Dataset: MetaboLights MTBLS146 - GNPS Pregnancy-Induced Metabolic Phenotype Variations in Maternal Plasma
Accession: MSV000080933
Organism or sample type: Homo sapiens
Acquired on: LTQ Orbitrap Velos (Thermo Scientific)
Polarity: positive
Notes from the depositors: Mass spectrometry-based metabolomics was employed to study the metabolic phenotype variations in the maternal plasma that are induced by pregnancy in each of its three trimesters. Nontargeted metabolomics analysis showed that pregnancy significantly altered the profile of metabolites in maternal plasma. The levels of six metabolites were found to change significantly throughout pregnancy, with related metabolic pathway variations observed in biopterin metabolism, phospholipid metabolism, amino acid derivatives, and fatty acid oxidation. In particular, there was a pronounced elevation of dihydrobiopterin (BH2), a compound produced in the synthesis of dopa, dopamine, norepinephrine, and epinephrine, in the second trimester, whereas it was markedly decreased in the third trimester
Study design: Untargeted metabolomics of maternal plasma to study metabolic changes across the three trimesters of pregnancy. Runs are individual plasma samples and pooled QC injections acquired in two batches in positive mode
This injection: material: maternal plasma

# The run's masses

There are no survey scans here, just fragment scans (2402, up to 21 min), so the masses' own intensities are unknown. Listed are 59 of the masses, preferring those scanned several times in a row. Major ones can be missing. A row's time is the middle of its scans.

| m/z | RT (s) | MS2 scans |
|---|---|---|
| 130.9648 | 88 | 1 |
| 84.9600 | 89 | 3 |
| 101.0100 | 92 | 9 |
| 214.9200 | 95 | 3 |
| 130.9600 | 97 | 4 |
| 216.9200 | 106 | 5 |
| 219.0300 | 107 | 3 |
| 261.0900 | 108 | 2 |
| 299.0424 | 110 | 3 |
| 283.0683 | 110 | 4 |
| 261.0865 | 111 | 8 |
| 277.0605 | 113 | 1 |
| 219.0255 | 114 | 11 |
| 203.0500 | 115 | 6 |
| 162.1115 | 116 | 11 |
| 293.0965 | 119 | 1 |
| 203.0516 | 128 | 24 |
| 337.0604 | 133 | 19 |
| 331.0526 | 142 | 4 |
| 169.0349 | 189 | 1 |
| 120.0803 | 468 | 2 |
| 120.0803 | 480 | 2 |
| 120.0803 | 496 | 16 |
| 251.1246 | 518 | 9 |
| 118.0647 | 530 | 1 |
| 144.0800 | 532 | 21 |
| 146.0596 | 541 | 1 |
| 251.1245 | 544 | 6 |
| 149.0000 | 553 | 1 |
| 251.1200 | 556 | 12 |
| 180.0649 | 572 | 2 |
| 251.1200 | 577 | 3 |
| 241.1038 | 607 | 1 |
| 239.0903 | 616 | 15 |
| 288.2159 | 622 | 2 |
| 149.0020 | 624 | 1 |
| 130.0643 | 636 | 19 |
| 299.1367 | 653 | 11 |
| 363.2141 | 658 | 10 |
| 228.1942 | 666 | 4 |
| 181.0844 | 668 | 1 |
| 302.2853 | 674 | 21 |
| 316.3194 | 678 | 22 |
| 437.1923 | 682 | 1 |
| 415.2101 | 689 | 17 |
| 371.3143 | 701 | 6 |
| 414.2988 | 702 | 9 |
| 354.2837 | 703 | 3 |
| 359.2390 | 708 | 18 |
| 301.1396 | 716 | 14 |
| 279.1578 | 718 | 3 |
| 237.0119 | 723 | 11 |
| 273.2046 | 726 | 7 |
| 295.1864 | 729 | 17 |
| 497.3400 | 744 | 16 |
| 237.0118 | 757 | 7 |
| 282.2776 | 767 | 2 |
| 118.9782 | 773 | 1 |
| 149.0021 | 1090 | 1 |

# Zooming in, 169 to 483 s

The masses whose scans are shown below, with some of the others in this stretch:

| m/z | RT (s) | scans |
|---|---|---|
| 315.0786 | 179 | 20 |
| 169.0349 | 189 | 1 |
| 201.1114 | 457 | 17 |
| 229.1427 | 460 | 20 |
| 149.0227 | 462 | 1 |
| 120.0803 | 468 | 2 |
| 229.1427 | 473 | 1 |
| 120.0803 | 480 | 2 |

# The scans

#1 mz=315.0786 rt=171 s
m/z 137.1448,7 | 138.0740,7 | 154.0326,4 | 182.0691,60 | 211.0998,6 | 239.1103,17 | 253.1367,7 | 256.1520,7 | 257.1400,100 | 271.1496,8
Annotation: Ion formula probably C10H16N2NaO8+. A better scan would help confirm this. Some main peaks are unassigned, so the spectrum may be mixed.

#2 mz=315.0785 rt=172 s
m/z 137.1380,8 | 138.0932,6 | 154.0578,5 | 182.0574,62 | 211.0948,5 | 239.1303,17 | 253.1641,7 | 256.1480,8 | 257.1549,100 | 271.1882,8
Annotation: Ion formula probably C10H16N2NaO8+. A better scan would help confirm this. Some main peaks are unassigned, so the spectrum may be mixed.

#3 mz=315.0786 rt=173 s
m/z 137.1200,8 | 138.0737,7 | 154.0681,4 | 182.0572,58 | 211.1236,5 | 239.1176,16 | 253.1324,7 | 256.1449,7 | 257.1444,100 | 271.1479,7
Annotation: Ion formula probably C10H16N2NaO8+. A better scan would help confirm this. Some main peaks are unassigned, so the spectrum may be mixed.

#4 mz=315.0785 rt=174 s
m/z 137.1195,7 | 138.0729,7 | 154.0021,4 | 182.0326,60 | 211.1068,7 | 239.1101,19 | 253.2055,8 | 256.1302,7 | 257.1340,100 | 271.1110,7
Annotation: Ion formula probably C10H16N2NaO8+. A better scan would help confirm this. Some main peaks are unassigned, so the spectrum may be mixed.

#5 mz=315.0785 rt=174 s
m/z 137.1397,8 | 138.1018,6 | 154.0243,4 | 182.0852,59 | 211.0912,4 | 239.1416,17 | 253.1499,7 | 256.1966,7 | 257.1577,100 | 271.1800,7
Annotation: Ion formula probably C10H16N2NaO8+. A better scan would help confirm this. Some main peaks are unassigned, so the spectrum may be mixed.

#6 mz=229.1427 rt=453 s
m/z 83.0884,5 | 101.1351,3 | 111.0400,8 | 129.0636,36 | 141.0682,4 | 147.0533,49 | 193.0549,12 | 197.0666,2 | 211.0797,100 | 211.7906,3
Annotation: Composition C12H21O4+; not identified further. A better scan would help confirm this. Some main peaks are unassigned, so the spectrum may be mixed.

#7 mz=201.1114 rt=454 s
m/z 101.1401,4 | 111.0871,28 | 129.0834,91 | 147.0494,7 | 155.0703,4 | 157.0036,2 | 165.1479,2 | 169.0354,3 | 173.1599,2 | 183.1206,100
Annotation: Ion formula probably C10H17O4+. A better scan would help confirm this. Some main peaks are unassigned, so the spectrum may be mixed.

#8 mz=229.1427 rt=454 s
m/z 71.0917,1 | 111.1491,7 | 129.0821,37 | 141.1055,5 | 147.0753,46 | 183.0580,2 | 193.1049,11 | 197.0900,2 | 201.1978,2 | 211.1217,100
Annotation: Ion formula probably C12H21O4+. A better scan would help confirm this. Some main peaks are unassigned, so the spectrum may be mixed.

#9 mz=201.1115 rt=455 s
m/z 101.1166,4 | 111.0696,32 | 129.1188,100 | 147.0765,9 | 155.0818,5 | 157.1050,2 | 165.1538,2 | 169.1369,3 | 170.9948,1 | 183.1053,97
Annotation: Ion formula probably C10H17O4+. A better scan would help confirm this. Some main peaks are unassigned, so the spectrum may be mixed.

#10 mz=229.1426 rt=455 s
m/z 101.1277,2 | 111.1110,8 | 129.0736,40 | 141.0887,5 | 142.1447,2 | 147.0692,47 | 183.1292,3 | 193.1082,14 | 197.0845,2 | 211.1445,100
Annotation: Ion formula probably C12H21O4+. A better scan would help confirm this. Some main peaks are unassigned, so the spectrum may be mixed.

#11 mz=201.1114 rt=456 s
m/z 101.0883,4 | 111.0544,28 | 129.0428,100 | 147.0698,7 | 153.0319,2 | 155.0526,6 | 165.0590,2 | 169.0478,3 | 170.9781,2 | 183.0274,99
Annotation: Ion formula probably C10H17O4+. A better scan would help confirm this. Some main peaks are unassigned, so the spectrum may be mixed.

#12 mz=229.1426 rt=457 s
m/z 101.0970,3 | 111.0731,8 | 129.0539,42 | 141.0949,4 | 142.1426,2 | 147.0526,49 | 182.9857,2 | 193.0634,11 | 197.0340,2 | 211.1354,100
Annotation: Ion formula probably C12H21O4+. A better scan would help confirm this.

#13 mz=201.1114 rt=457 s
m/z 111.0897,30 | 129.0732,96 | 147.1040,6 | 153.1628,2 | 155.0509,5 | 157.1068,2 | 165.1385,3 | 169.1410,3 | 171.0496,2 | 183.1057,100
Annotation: Ion formula probably C10H17O4+. A better scan would help confirm this. Some main peaks are unassigned, so the spectrum may be mixed.

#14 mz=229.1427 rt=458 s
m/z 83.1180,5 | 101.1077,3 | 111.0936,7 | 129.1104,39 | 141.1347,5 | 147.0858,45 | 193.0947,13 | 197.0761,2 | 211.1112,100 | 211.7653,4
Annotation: Ion formula probably C12H21O4+. A better scan would help confirm this. Some main peaks are unassigned, so the spectrum may be mixed.

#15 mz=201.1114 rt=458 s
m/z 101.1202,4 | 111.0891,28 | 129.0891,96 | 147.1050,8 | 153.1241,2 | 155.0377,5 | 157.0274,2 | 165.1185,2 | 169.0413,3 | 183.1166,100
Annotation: Ion formula probably C10H17O4+. A better scan would help confirm this. Some main peaks are unassigned, so the spectrum may be mixed.

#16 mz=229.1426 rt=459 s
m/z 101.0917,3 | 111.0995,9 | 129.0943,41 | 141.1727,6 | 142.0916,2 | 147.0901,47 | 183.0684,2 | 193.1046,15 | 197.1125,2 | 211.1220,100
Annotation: Ion formula probably C12H21O4+. A better scan would help confirm this. Some main peaks are unassigned, so the spectrum may be mixed.

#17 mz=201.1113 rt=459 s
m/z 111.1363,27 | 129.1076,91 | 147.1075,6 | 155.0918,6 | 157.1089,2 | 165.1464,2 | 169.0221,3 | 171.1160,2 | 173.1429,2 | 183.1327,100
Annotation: Ion formula probably C10H17O4+. A better scan would help confirm this. Some main peaks are unassigned, so the spectrum may be mixed.

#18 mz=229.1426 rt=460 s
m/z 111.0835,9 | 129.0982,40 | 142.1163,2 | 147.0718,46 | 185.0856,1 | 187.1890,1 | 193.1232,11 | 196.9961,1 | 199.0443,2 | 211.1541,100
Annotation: Ion formula probably C12H21O4+. A better scan would help confirm this. Some main peaks are unassigned, so the spectrum may be mixed.

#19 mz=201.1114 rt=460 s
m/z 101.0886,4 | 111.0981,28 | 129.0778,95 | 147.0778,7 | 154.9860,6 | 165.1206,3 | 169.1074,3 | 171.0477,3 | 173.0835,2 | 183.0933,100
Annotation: Ion formula probably C10H17O4+. A better scan would help confirm this. Some main peaks are unassigned, so the spectrum may be mixed.

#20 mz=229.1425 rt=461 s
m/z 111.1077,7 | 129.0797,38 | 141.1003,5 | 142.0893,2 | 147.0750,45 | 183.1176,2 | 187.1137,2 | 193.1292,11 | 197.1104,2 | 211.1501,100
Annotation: Composition C12H21O4+; not identified further. A better scan would help confirm this. Some main peaks are unassigned, so the spectrum may be mixed.

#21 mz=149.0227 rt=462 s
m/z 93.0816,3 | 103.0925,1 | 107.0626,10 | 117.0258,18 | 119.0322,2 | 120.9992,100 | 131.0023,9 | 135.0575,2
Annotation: Ion formula probably C8H5O3+. A better scan would help confirm this. Some main peaks are unassigned, so the spectrum may be mixed.

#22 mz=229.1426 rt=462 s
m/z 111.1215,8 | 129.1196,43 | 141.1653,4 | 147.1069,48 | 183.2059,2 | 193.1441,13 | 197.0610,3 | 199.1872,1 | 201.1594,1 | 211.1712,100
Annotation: Ion formula probably C12H21O4+. A better scan would help confirm this. Some main peaks are unassigned, so the spectrum may be mixed.

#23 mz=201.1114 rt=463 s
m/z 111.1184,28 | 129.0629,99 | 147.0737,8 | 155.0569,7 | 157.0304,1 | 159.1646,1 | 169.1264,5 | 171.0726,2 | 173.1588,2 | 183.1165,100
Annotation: Ion formula probably C10H17O4+. A better scan would help confirm this. Some main peaks are unassigned, so the spectrum may be mixed.

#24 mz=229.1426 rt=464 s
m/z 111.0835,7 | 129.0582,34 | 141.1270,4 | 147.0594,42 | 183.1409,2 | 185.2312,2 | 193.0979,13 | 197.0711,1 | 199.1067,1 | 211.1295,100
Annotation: Ion formula probably C12H21O4+. A better scan would help confirm this.

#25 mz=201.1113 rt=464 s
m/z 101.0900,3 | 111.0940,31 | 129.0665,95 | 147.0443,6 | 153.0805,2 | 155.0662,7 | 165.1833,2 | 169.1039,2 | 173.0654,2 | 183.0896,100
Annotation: Ion formula probably C10H17O4+. A better scan would help confirm this. Some main peaks are unassigned, so the spectrum may be mixed.

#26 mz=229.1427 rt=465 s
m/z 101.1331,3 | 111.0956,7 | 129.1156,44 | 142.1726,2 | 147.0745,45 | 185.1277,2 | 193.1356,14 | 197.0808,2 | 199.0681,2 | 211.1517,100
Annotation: Ion formula probably C12H21O4+. A better scan would help confirm this. Some main peaks are unassigned, so the spectrum may be mixed.

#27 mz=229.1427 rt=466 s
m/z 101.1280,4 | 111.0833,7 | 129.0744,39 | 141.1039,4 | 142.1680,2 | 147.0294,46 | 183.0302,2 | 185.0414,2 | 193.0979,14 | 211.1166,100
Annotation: Composition C12H21O4+; not identified further. A better scan would help confirm this. Some main peaks are unassigned, so the spectrum may be mixed.

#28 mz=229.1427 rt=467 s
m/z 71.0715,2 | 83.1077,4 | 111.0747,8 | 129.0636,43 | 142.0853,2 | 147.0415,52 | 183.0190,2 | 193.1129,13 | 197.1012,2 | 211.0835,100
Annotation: Ion formula probably C12H21O4+. A better scan would help confirm this. Some main peaks are unassigned, so the spectrum may be mixed.

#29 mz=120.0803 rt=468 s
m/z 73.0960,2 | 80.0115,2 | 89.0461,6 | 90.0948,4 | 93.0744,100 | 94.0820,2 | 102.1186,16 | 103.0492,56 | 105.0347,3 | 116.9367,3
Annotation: Ion formula probably C8H10N+. A better scan would help confirm this. Some main peaks are unassigned, so the spectrum may be mixed.

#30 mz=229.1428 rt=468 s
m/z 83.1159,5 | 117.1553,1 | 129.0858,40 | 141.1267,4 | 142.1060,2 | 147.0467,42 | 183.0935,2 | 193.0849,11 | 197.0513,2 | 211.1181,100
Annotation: Ion formula probably C12H21O4+. A better scan would help confirm this. Some main peaks are unassigned, so the spectrum may be mixed.

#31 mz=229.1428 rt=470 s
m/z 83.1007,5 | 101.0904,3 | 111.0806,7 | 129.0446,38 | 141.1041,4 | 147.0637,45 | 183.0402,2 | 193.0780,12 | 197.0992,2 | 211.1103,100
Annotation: Composition C12H21O4+; not identified further. A better scan would help confirm this. Some main peaks are unassigned, so the spectrum may be mixed.

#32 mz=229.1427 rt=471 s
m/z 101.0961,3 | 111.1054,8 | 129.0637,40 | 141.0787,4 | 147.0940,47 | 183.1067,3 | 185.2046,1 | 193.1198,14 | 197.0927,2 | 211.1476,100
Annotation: Ion formula probably C12H21O4+. A better scan would help confirm this. Some main peaks are unassigned, so the spectrum may be mixed.

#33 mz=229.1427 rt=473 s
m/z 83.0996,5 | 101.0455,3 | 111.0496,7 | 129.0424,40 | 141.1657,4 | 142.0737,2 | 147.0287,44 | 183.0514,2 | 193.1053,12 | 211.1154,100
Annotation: Ion formula probably C12H21O4+. A better scan would help confirm this. Some main peaks are unassigned, so the spectrum may be mixed.

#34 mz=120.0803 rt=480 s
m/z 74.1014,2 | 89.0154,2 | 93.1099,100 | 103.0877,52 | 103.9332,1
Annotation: Ion formula probably C8H10N+. Some main peaks are unassigned, so the spectrum may be mixed.

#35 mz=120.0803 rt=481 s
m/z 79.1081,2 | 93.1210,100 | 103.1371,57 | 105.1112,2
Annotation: Ion formula probably C8H10N+. Some main peaks are unassigned, so the spectrum may be mixed.

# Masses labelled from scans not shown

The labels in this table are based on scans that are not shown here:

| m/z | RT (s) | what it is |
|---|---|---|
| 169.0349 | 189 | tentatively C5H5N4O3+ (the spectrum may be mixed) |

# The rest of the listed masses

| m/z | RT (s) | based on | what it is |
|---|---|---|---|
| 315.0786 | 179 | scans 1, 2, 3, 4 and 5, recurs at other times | tentatively C10H16N2NaO8+ (the spectrum may be mixed) (perhaps background, or a peak's tail) |
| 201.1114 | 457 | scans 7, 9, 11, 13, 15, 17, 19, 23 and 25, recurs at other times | tentatively C10H17O4+ (the spectrum may be mixed) (perhaps background, or a peak's tail) |
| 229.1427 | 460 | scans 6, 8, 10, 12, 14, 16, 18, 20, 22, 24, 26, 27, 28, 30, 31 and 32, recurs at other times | probably C12H21O4+ (the spectrum may be mixed) (perhaps background, or a peak's tail) |
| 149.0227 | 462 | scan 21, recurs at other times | tentatively C8H5O3+ (the spectrum may be mixed) (perhaps background, or a peak's tail) |
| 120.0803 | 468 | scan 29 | tentatively C8H10N+ (the spectrum may be mixed) |
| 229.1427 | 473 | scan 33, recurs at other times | tentatively C12H21O4+ (the spectrum may be mixed) (perhaps background, or a peak's tail) |
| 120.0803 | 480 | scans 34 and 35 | tentatively C8H10N+ (the spectrum may be mixed) |